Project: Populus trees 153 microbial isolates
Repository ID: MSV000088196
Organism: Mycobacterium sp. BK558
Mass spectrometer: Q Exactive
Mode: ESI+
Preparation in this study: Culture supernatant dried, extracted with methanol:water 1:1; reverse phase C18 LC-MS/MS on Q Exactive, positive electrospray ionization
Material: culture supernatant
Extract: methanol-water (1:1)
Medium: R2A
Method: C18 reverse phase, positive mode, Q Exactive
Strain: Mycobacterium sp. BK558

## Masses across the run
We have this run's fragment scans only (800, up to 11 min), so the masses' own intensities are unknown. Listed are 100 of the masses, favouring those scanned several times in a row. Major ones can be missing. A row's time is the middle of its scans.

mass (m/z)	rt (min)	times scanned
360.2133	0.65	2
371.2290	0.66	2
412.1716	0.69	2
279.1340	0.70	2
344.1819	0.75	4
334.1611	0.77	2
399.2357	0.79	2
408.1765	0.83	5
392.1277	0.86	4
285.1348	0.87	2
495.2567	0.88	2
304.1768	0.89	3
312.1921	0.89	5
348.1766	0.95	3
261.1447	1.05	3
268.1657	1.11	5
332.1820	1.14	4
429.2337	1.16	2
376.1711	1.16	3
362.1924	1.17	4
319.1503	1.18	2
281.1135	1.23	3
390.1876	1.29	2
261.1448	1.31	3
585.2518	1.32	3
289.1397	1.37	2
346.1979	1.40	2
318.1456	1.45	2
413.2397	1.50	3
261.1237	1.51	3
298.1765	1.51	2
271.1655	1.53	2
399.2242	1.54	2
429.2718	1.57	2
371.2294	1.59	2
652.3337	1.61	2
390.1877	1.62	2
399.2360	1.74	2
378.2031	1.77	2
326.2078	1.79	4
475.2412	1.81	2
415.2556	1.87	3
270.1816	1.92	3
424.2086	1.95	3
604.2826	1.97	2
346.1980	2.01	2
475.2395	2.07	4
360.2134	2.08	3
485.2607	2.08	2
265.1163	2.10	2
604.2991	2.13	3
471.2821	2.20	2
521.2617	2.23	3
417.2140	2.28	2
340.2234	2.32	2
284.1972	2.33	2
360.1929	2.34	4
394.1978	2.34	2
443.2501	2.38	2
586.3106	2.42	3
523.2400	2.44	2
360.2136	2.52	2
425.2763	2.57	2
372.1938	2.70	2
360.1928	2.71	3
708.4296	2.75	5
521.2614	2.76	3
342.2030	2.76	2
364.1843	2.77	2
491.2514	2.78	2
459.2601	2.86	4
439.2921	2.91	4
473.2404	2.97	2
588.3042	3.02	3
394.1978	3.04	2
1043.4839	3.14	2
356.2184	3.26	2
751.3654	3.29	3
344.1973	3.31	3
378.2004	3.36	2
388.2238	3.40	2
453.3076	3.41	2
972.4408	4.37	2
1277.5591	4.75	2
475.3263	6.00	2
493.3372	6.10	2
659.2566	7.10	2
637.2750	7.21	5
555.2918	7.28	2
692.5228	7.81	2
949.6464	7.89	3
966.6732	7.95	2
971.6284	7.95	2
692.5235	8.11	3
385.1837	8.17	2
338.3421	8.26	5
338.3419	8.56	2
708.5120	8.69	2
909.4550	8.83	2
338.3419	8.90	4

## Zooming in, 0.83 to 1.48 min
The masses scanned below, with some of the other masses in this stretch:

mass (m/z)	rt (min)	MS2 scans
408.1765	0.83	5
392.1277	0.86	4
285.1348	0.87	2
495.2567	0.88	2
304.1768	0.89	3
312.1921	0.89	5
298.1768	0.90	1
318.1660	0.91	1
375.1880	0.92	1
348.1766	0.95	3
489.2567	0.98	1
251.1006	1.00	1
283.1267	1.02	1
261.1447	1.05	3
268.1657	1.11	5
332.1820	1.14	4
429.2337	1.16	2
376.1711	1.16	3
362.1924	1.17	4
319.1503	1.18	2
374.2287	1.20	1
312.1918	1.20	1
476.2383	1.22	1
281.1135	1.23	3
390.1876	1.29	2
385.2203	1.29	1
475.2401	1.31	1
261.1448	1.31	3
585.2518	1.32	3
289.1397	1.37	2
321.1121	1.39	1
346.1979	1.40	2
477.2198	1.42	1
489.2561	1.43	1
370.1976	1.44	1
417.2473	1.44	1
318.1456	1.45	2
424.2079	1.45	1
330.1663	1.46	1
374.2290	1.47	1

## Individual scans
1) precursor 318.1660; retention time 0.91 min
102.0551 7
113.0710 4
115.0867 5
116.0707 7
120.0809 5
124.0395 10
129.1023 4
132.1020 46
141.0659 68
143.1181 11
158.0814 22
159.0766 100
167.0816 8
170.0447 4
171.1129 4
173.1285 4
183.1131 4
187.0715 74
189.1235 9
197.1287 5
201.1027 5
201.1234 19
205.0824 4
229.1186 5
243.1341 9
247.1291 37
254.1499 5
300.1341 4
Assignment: Ion C13H24N3O6+, likely [M+H]+ of C13H23N3O6; structure open. Estimated probability 1.00.
Peaks:
- m/z 102.0551 C4H8NO2+
- m/z 115.0867 C5H11N2O+
- m/z 116.0707 C5H10NO2+
- m/z 120.0809 C8H10N+
- m/z 124.0395 C6H6NO2+
- m/z 132.1020 C6H14NO2+
- m/z 141.0659 C6H9N2O2+
- m/z 143.1181 C7H15N2O+
- m/z 158.0814 C7H12NO3+
- m/z 159.0766 C6H11N2O3+
- m/z 167.0816 C8H11N2O2+
- m/z 187.0715 C7H11N2O4+
- m/z 189.1235 C8H17N2O3+
- m/z 197.1287 C10H17N2O2+
- m/z 201.1027 C12H13N2O+
- m/z 201.1234 C9H17N2O3+
- m/z 229.1186 C10H17N2O4+ loss of C3H7NO2
- m/z 243.1341 C11H19N2O4+ loss of C2H5NO2
- m/z 247.1291 C10H19N2O5+ loss of C3H5NO
- m/z 254.1499 C12H20N3O3+ loss of CH2O2 + H2O

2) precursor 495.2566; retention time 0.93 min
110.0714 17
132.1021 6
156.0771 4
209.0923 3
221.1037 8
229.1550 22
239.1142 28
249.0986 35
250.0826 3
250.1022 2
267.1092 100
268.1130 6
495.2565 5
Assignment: Composition C22H35N6O7+; not identified further. Estimated probability 1.00. Class: Polypeptides.
Peaks:
- m/z 110.0714 C5H8N3+
- m/z 132.1021 C6H14NO2+
- m/z 221.1037 C10H13N4O2+
- m/z 229.1550 C11H21N2O3+
- m/z 239.1142 C10H15N4O3+
- m/z 249.0986 C11H13N4O3+
- m/z 267.1092 C11H15N4O4+
- m/z 495.2565 precursor

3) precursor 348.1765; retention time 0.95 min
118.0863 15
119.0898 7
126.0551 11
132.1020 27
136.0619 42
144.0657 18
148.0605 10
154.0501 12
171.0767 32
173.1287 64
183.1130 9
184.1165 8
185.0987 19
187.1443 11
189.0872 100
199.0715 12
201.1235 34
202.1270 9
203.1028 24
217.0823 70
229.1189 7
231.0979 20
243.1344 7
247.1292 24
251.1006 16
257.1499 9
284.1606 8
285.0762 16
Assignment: Ion C14H26N3O7+, likely [M+H]+ of C14H25N3O7; structure open. Estimated probability 0.99.
Peaks:
- m/z 118.0863 C5H12NO2+
- m/z 126.0551 C6H8NO2+
- m/z 132.1020 C6H14NO2+
- m/z 144.0657 C6H10NO3+
- m/z 148.0605 C5H10NO4+
- m/z 154.0501 C7H8NO3+
- m/z 171.0767 C7H11N2O3+
- m/z 173.1287 C8H17N2O2+
- m/z 183.1130 C9H15N2O2+
- m/z 187.1443 C9H19N2O2+
- m/z 189.0872 C7H13N2O4+
- m/z 199.0715 C8H11N2O4+
- m/z 201.1235 C9H17N2O3+
- m/z 203.1028 C8H15N2O4+
- m/z 217.0823 C8H13N2O5+
- m/z 229.1189 C10H17N2O4+
- m/z 231.0979 C9H15N2O5+
- m/z 243.1344 C11H19N2O4+
- m/z 247.1292 C10H19N2O5+
- m/z 257.1499 C12H21N2O4+ loss of C2H5NO3
- m/z 284.1606 C13H22N3O4+ loss of CH2O2 + H2O

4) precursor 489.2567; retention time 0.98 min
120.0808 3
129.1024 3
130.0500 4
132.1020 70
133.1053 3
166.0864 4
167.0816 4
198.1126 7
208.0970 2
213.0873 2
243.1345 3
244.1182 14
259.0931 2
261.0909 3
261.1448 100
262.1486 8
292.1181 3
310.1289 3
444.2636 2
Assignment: Composition C21H37N4O9+; not identified further. Estimated probability 0.96.
Peaks:
- m/z 132.1020 C6H14NO2+
- m/z 166.0864 C9H12NO2+
- m/z 198.1126 C10H16NO3+
- m/z 244.1182 C11H18NO5+
- m/z 261.1448 C11H21N2O5+

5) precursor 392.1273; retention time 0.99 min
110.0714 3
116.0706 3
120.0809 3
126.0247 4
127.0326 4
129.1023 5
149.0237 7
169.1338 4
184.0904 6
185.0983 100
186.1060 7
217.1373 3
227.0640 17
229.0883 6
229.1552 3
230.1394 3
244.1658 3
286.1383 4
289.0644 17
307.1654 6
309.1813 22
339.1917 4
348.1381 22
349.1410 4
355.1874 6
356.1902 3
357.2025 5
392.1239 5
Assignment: Neutral losses: CO2 to 348.1381. Formula candidates: C18H22N3O5S+, score 0.65. Top candidate: [M+H]+ of C18H21N3O5S. Under C18H22N3O5S+: assigned ions: 348.1381 C17H22N3O3S+, 289.0644 C14H13N2O3S+, 227.0640 C13H11N2S+, 186.1060 C8H16N3S+, 184.0904 C8H14N3S+, 149.0237 C8H5O3+, 127.0326 C5H7N2S+.

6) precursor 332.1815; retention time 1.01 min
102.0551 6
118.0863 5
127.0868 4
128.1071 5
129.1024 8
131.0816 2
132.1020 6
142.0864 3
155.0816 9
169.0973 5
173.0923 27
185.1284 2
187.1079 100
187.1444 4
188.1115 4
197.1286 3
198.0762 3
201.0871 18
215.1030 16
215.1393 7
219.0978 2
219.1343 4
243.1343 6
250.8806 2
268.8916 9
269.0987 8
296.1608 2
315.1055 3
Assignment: Ion C14H26N3O6+, likely [M+H]+ of C14H25N3O6; structure open. Estimated probability 0.97.
Peaks:
- m/z 102.0551 C4H8NO2+
- m/z 118.0863 C5H12NO2+
- m/z 127.0868 C6H11N2O+
- m/z 128.1071 C7H14NO+
- m/z 132.1020 C6H14NO2+
- m/z 155.0816 C7H11N2O2+
- m/z 169.0973 C8H13N2O2+
- m/z 173.0923 C7H13N2O3+
- m/z 187.1079 C8H15N2O3+
- m/z 187.1444 C9H19N2O2+
- m/z 201.0871 C8H13N2O4+
- m/z 215.1030 C9H15N2O4+
- m/z 215.1393 C10H19N2O3+
- m/z 243.1343 C11H19N2O4+ loss of C3H7NO2

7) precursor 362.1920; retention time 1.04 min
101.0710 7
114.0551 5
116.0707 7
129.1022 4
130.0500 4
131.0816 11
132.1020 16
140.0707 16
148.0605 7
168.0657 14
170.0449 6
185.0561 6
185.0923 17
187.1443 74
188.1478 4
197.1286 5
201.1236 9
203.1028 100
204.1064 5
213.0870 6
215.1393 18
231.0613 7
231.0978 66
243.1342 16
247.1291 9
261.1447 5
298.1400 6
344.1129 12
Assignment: Ion C15H28N3O7+, likely [M+H]+ of C15H27N3O7; structure open. Estimated probability 0.97.
Peaks:
- m/z 101.0710 C4H9N2O+
- m/z 114.0551 C5H8NO2+
- m/z 116.0707 C5H10NO2+
- m/z 130.0500 C5H8NO3+
- m/z 131.0816 C5H11N2O2+
- m/z 132.1020 C6H14NO2+
- m/z 140.0707 C7H10NO2+
- m/z 148.0605 C5H10NO4+
- m/z 168.0657 C8H10NO3+
- m/z 170.0449 C7H8NO4+
- m/z 185.0561 C7H9N2O4+
- m/z 185.0923 C8H13N2O3+
- m/z 187.1443 C9H19N2O2+
- m/z 197.1286 C10H17N2O2+
- m/z 201.1236 C9H17N2O3+
- m/z 203.1028 C8H15N2O4+
- m/z 213.0870 C9H13N2O4+
- m/z 215.1393 C10H19N2O3+
- m/z 231.0613 C8H11N2O6+
- m/z 231.0978 C9H15N2O5+
- m/z 243.1342 C11H19N2O4+
- m/z 247.1291 C10H19N2O5+
- m/z 261.1447 C11H21N2O5+
- m/z 298.1400 C13H20N3O5+

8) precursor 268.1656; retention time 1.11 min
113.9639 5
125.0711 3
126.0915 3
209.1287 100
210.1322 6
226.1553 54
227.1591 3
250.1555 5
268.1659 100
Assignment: Composition C13H22N3O3+; not identified further. Estimated probability 1.00. Class: Carboxylic acids and derivatives.
Peaks:
- m/z 209.1287 C11H17N2O2+ loss of C2H5NO
- m/z 226.1553 C11H20N3O2+ loss of C2H2O
- m/z 250.1555 C13H20N3O2+ loss of H2O
- m/z 268.1659 precursor

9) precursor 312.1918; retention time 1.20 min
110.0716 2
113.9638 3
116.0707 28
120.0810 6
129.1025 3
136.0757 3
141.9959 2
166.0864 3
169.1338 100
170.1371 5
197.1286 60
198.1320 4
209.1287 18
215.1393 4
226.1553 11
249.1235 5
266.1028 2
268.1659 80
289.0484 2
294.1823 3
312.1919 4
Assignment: Composition C15H26N3O4+; not identified further. May be an in-source fragment. Estimated probability 1.00.
Peaks:
- m/z 116.0707 C5H10NO2+
- m/z 120.0810 C8H10N+
- m/z 169.1338 C9H17N2O+
- m/z 197.1286 C10H17N2O2+
- m/z 209.1287 C11H17N2O2+
- m/z 215.1393 C10H19N2O3+ loss of C5H7NO
- m/z 226.1553 C11H20N3O2+ loss of C4H6O2
- m/z 249.1235 C13H17N2O3+
- m/z 268.1659 C13H22N3O3+ loss of C2H4O
- m/z 312.1919 precursor

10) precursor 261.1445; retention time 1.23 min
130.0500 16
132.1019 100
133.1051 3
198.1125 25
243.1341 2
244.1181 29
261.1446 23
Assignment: Composition C11H21N2O5+; not identified further. Estimated probability 1.00.
Peaks:
- m/z 130.0500 C5H8NO3+
- m/z 132.1019 C6H14NO2+
- m/z 198.1125 C10H16NO3+ loss of CH5NO2
- m/z 244.1181 C11H18NO5+ loss of NH3
- m/z 261.1446 precursor

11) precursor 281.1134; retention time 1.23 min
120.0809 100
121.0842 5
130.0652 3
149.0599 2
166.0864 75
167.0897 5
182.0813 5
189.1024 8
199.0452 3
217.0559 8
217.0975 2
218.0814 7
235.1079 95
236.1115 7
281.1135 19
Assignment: Formula C13H16N2O5, ion [M+H]+. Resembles Asp-Phe (O=C(O)CC(N)C(O)=NC(Cc1ccccc1)C(=O)O) but not peak for peak; possibly an isomer. Belongs to Carboxylic acids and derivatives.
Peaks:
- m/z 120.0809 C8H10N+
- m/z 130.0652 C9H8N+
- m/z 149.0599 C9H9O2+
- m/z 166.0864 C9H12NO2+
- m/z 217.0975 C12H13N2O2+ loss of CH2O2 + H2O
- m/z 235.1079 C12H15N2O3+ loss of CH2O2
- m/z 281.1135 precursor

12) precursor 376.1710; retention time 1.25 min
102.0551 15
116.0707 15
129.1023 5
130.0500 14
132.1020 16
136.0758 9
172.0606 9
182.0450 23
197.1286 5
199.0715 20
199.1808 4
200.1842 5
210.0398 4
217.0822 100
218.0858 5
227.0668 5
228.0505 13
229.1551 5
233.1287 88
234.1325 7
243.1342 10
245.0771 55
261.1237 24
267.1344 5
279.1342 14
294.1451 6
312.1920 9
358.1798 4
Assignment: Ion C15H26N3O8+, likely [M+H]+ of C15H25N3O8; structure open. Estimated probability 0.99.
Peaks:
- m/z 102.0551 C4H8NO2+
- m/z 116.0707 C5H10NO2+
- m/z 130.0500 C5H8NO3+
- m/z 132.1020 C6H14NO2+
- m/z 136.0758 C8H10NO+
- m/z 172.0606 C7H10NO4+
- m/z 182.0450 C8H8NO4+
- m/z 197.1286 C10H17N2O2+
- m/z 199.0715 C8H11N2O4+
- m/z 217.0822 C8H13N2O5+
- m/z 227.0668 C9H11N2O5+
- m/z 228.0505 C9H10NO6+
- m/z 229.1551 C11H21N2O3+
- m/z 233.1287 C13H17N2O2+
- m/z 243.1342 C11H19N2O4+
- m/z 245.0771 C9H13N2O6+
- m/z 261.1237 C14H17N2O3+
- m/z 267.1344 C13H19N2O4+
- m/z 279.1342 C14H19N2O4+
- m/z 294.1451 C14H20N3O4+

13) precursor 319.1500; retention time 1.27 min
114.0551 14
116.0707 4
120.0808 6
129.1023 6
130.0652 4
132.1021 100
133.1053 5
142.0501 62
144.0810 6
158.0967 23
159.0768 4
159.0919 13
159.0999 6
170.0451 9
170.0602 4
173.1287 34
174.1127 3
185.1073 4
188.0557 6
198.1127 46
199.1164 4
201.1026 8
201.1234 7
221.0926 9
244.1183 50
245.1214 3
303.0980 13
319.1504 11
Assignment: Ion C13H23N2O7+, likely [M+H]+ of C13H22N2O7; structure open. Estimated probability 0.96. Class: Carboxylic acids and derivatives.
Peaks:
- m/z 114.0551 C5H8NO2+
- m/z 120.0808 C8H10N+
- m/z 130.0652 C9H8N+
- m/z 132.1021 C6H14NO2+
- m/z 142.0501 C6H8NO3+
- m/z 144.0810 C10H10N+
- m/z 158.0967 C11H12N+
- m/z 159.0919 C10H11N2+
- m/z 170.0451 C7H8NO4+
- m/z 173.1287 C8H17N2O2+
- m/z 185.1073 C12H13N2+
- m/z 188.0557 C7H10NO5+
- m/z 198.1127 C10H16NO3+
- m/z 201.1026 C12H13N2O+
- m/z 201.1234 C9H17N2O3+
- m/z 221.0926 C11H13N2O3+
- m/z 244.1183 C11H18NO5+ loss of C2H5NO2
- m/z 319.1504 precursor

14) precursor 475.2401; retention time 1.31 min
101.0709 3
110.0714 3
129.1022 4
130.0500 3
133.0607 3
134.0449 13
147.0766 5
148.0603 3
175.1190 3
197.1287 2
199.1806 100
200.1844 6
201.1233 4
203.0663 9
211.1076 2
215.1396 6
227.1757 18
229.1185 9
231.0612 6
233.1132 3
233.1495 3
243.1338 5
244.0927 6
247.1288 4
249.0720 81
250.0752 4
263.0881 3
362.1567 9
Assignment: Ion C20H35N4O9+, likely [M+H]+ of C20H34N4O9; structure open. Estimated probability 0.98.
Peaks:
- m/z 134.0449 C4H8NO4+
- m/z 147.0766 C5H11N2O3+
- m/z 199.1806 C11H23N2O+
- m/z 203.0663 C7H11N2O5+
- m/z 215.1396 C10H19N2O3+
- m/z 227.1757 C12H23N2O2+
- m/z 229.1185 C10H17N2O4+
- m/z 231.0612 C8H11N2O6+
- m/z 243.1338 C11H19N2O4+
- m/z 244.0927 C9H14N3O5+
- m/z 249.0720 C8H13N2O7+
- m/z 362.1567 C14H24N3O8+

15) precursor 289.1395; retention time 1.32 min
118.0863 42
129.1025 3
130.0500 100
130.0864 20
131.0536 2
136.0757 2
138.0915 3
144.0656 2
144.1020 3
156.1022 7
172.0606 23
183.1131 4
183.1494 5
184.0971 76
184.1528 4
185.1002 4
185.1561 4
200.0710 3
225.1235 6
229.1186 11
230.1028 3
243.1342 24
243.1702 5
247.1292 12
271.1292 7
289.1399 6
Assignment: Ion C12H21N2O6+, likely [M+H]+ of C12H20N2O6; structure open. Estimated probability 0.98. Class: Carboxylic acids and derivatives.
Possible structures for C12H20N2O6 [M+H]+ (probability):
- CC(=O)NC(CCC(=O)NC(C(=O)O)C(C)C)C(=O)O (in silico), p=0.15
- CCCC(NC(=O)CCC(NC(C)=O)C(=O)O)C(=O)O, p=0.05
- not listed, p=0.80
Peaks:
- m/z 118.0863 C5H12NO2+
- m/z 130.0500 C5H8NO3+
- m/z 130.0864 C6H12NO2+
- m/z 156.1022 C8H14NO2+
- m/z 172.0606 C7H10NO4+
- m/z 183.1131 C9H15N2O2+
- m/z 183.1494 C10H19N2O+
- m/z 184.0971 C9H14NO3+
- m/z 225.1235 C11H17N2O3+ loss of CH2O2 + H2O
- m/z 229.1186 C10H17N2O4+ loss of C2H4O2
- m/z 243.1342 C11H19N2O4+ loss of CH2O2
- m/z 247.1292 C10H19N2O5+ loss of C2H2O
- m/z 271.1292 C12H19N2O5+ loss of H2O
- m/z 289.1399 precursor

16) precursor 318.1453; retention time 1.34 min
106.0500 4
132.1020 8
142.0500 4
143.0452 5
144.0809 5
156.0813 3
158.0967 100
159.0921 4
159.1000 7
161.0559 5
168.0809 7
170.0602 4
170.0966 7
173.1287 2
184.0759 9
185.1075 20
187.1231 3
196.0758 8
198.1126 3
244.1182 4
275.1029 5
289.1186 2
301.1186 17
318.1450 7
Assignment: Ion C16H20N3O4+, likely [M+H]+ of C16H19N3O4; structure open. Estimated probability 1.00. Class: Harmala alkaloids.
Possible structures for C16H19N3O4 [M+H]+ (probability):
- CC1NC(C(=O)NC(CO)C(=O)O)Cc2c1[nH]c1ccccc21 (in silico), p=0.14
- not listed, p=0.86
Peaks:
- m/z 132.1020 C6H14NO2+
- m/z 143.0452 C5H7N2O3+
- m/z 144.0809 C10H10N+
- m/z 158.0967 C11H12N+
- m/z 161.0559 C5H9N2O4+
- m/z 168.0809 C12H10N+
- m/z 170.0966 C12H12N+
- m/z 184.0759 C12H10NO+
- m/z 185.1075 C12H13N2+
- m/z 196.0758 C13H10NO+
- m/z 275.1029 C14H15N2O4+ loss of C2H5N
- m/z 301.1186 C16H17N2O4+ loss of NH3
- m/z 318.1450 precursor

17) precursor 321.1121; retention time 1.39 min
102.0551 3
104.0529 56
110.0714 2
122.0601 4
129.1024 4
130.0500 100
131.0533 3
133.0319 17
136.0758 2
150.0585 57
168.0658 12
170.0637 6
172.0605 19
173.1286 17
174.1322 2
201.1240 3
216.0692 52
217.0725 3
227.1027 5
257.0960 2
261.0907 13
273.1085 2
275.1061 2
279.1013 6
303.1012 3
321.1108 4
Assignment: Ion C12H21N2O6S+, likely [M+H]+ of C12H20N2O6S; structure open. Estimated probability 0.94.
Possible structures for C12H20N2O6S [M+H]+ (probability):
- CSCCC(NC(=O)CCC(NC(C)=O)C(=O)O)C(=O)O (in silico), p=0.22
- not listed, p=0.78
Peaks:
- m/z 104.0529 C4H10NS+
- m/z 122.0601 C7H8NO+
- m/z 130.0500 C5H8NO3+
- m/z 133.0319 C5H9O2S+
- m/z 150.0585 C5H12NO2S+
- m/z 168.0658 C8H10NO3+
- m/z 170.0637 C8H12NOS+
- m/z 172.0605 C7H10NO4+
- m/z 173.1286 C8H17N2O2+
- m/z 216.0692 C9H14NO3S+
- m/z 227.1027 C10H15N2O4+ loss of C2H6O2S
- m/z 261.0907 C10H17N2O4S+ loss of C2H4O2
- m/z 279.1013 C10H19N2O5S+ loss of C2H2O
- m/z 321.1108 precursor

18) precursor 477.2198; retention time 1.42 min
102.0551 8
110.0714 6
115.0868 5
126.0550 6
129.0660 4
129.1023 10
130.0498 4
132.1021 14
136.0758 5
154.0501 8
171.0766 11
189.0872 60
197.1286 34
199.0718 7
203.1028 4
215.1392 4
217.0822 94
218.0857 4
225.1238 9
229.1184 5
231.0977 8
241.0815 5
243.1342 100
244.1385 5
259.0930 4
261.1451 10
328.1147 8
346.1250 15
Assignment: Ion C19H33N4O10+, likely [M+H]+ of C19H32N4O10; structure open. Estimated probability 0.96.
Peaks:
- m/z 102.0551 C4H8NO2+
- m/z 110.0714 C5H8N3+
- m/z 115.0868 C5H11N2O+
- m/z 126.0550 C6H8NO2+
- m/z 129.0660 C5H9N2O2+
- m/z 132.1021 C6H14NO2+
- m/z 136.0758 C8H10NO+
- m/z 154.0501 C7H8NO3+
- m/z 171.0766 C7H11N2O3+
- m/z 189.0872 C7H13N2O4+
- m/z 197.1286 C10H17N2O2+
- m/z 199.0718 C8H11N2O4+
- m/z 217.0822 C8H13N2O5+
- m/z 225.1238 C11H17N2O3+
- m/z 229.1184 C10H17N2O4+
- m/z 231.0977 C9H15N2O5+
- m/z 241.0815 C10H13N2O5+
- m/z 243.1342 C11H19N2O4+
- m/z 259.0930 C10H15N2O6+
- m/z 261.1451 C11H21N2O5+
- m/z 328.1147 C13H18N3O7+
- m/z 346.1250 C13H20N3O8+

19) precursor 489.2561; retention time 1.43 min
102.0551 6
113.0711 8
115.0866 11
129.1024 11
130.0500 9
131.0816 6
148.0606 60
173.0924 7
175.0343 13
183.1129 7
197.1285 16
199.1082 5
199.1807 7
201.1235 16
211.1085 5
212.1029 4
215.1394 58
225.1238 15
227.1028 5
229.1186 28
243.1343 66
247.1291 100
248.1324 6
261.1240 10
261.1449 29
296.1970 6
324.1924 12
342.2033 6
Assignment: Ion C21H37N4O9+, likely [M+H]+ of C21H36N4O9; structure open. Estimated probability 0.98. Class: Polypeptides.
Peaks:
- m/z 102.0551 C4H8NO2+
- m/z 113.0711 C5H9N2O+
- m/z 115.0866 C5H11N2O+
- m/z 130.0500 C5H8NO3+
- m/z 131.0816 C5H11N2O2+
- m/z 148.0606 C5H10NO4+
- m/z 173.0924 C7H13N2O3+
- m/z 175.0343 C5H7N2O5+
- m/z 183.1129 C9H15N2O2+
- m/z 197.1285 C10H17N2O2+
- m/z 199.1082 C9H15N2O3+
- m/z 199.1807 C11H23N2O+
- m/z 201.1235 C9H17N2O3+
- m/z 211.1085 C10H15N2O3+
- m/z 215.1394 C10H19N2O3+
- m/z 225.1238 C11H17N2O3+
- m/z 227.1028 C10H15N2O4+
- m/z 229.1186 C10H17N2O4+
- m/z 243.1343 C11H19N2O4+
- m/z 247.1291 C10H19N2O5+
- m/z 261.1240 C14H17N2O3+
- m/z 261.1449 C11H21N2O5+
- m/z 296.1970 C15H26N3O3+
- m/z 324.1924 C16H26N3O4+
- m/z 342.2033 C16H28N3O5+

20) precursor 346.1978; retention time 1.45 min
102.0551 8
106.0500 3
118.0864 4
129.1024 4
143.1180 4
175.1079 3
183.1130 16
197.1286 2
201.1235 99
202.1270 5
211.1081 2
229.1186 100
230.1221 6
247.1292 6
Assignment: Ion C15H28N3O6+, likely [M+H]+ of C15H27N3O6; structure open. Estimated probability 0.99.
Possible structures for C15H27N3O6 [M+H]+ (probability):
- Val-Glu-Val, CC(C)C(N)C(=O)NC(CCC(=O)O)C(=O)NC(C(=O)O)C(C)C, p=0.10
- Glu-Val-Val, CC(C)C(NC(=O)C(NC(=O)C(N)CCC(=O)O)C(C)C)C(=O)O, p=0.04
- not listed, p=0.86
Peaks:
- m/z 102.0551 C4H8NO2+
- m/z 118.0864 C5H12NO2+
- m/z 183.1130 C9H15N2O2+
- m/z 201.1235 C9H17N2O3+
- m/z 229.1186 C10H17N2O4+
- m/z 247.1292 C10H19N2O5+ loss of C5H9NO

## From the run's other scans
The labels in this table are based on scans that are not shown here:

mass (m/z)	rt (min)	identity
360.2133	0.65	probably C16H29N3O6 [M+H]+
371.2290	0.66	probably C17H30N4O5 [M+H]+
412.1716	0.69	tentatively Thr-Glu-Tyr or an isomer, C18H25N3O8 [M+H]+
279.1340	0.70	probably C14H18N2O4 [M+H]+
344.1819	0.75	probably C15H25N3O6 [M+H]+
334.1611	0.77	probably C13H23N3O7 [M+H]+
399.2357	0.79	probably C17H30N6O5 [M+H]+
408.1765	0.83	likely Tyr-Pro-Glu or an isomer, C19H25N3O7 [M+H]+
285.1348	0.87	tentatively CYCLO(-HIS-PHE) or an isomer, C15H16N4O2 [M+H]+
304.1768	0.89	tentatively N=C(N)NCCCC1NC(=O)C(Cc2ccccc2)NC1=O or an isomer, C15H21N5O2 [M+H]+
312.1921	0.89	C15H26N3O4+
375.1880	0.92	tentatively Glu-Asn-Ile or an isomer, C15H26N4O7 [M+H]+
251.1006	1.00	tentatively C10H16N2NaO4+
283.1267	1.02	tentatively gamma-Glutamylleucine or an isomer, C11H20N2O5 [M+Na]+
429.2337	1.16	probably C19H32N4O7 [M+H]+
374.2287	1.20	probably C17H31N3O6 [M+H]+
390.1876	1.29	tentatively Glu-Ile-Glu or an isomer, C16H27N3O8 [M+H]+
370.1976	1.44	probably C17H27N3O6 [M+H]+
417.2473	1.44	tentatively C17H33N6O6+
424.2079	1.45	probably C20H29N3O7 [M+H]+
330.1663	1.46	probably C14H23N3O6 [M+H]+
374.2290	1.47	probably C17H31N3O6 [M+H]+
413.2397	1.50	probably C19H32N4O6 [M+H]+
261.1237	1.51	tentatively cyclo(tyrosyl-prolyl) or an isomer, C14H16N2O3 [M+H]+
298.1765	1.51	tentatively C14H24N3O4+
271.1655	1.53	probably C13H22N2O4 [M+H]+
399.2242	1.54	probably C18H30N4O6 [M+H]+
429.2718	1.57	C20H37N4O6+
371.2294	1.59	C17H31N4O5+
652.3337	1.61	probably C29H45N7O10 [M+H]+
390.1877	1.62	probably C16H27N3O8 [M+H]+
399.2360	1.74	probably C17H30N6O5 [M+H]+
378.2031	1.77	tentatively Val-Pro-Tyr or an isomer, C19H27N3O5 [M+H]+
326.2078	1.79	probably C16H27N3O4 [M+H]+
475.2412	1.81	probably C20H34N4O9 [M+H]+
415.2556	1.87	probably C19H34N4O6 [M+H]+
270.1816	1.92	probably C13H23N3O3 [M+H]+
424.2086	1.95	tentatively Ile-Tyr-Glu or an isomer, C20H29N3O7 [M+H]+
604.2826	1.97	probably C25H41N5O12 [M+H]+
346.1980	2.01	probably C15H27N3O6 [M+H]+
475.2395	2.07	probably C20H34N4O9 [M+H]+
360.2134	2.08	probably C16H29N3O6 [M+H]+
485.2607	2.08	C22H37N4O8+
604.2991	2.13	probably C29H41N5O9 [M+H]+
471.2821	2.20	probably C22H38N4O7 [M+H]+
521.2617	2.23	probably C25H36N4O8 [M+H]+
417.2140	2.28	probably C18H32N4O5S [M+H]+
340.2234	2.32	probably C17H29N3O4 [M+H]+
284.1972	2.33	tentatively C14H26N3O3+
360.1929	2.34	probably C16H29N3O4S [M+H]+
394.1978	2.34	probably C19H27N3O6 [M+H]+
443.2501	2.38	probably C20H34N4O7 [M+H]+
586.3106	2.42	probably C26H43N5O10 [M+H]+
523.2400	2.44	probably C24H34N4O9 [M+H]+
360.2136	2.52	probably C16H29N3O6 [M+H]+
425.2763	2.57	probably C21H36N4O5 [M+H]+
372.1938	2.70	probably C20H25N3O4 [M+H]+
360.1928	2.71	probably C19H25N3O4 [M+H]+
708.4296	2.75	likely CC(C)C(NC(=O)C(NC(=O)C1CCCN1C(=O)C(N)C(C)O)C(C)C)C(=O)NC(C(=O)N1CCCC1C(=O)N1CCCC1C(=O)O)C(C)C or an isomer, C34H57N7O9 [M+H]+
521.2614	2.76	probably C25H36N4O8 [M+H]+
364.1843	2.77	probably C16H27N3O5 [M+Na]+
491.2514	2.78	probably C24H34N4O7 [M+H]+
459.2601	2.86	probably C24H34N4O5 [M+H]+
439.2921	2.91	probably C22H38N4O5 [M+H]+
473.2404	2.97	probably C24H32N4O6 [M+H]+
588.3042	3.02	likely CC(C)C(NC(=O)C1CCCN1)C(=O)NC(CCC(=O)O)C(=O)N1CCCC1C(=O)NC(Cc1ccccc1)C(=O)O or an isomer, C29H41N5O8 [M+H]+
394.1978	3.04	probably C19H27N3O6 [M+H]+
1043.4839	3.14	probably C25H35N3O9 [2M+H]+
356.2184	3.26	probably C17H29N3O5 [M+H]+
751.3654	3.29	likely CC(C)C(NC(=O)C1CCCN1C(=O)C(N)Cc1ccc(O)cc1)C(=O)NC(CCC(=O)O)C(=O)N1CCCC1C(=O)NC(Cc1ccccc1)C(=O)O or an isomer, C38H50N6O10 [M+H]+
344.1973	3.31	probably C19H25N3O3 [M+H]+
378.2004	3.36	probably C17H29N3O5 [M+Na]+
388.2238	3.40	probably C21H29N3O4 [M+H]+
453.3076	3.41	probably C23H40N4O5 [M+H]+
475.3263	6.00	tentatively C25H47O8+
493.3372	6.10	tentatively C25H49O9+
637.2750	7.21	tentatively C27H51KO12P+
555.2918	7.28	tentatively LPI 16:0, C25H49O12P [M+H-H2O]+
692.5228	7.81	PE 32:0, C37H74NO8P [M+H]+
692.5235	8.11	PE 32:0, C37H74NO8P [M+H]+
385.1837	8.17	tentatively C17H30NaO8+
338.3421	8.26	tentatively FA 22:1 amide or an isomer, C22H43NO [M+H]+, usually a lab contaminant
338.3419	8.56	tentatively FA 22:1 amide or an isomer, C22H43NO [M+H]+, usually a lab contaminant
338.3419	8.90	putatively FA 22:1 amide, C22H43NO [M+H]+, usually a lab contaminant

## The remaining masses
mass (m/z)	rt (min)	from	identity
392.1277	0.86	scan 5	unknown
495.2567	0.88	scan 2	C22H35N6O7+
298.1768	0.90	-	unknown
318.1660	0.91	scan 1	probably C13H23N3O6 [M+H]+
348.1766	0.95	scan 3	probably C14H25N3O7 [M+H]+
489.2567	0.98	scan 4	C21H37N4O9+
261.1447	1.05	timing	probably [M+H]+ of the molecule that gives 283.1267 (tentatively gamma-Glutamylleucine or an isomer)
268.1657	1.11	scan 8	C13H22N3O3+
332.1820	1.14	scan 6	probably C14H25N3O6 [M+H]+
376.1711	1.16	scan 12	probably C15H25N3O8 [M+H]+
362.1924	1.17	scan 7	probably C15H27N3O7 [M+H]+
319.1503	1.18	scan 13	probably C13H22N2O7 [M+H]+
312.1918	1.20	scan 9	C15H26N3O4+
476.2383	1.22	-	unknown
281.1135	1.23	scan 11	tentatively Asp-Phe or an isomer, C13H16N2O5 [M+H]+
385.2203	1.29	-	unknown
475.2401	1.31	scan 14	probably C20H34N4O9 [M+H]+
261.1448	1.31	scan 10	C11H21N2O5+
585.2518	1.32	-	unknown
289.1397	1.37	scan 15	probably C12H20N2O6 [M+H]+
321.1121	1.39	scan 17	probably C12H20N2O6S [M+H]+
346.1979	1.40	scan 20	probably C15H27N3O6 [M+H]+
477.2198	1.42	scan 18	probably C19H32N4O10 [M+H]+
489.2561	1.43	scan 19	probably C21H36N4O9 [M+H]+
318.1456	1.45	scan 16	probably C16H19N3O4 [M+H]+
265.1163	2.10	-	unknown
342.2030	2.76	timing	probably [M+H]+ of the molecule that gives 364.1843 (C16H27N3O5)
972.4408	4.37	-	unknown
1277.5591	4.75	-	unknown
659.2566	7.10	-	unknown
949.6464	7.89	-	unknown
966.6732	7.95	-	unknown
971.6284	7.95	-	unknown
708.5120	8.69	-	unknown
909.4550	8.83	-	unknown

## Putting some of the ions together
- At 1.02 min, 2 masses probably come from one molecule, tentatively gamma-Glutamylleucine or an isomer (C11H20N2O5): 283.1267 [M+Na]+ and 261.1447 [M+H]+.
- At 2.77 min, 2 masses probably come from one molecule, C16H27N3O5: 364.1843 [M+Na]+ and 342.2030 [M+H]+.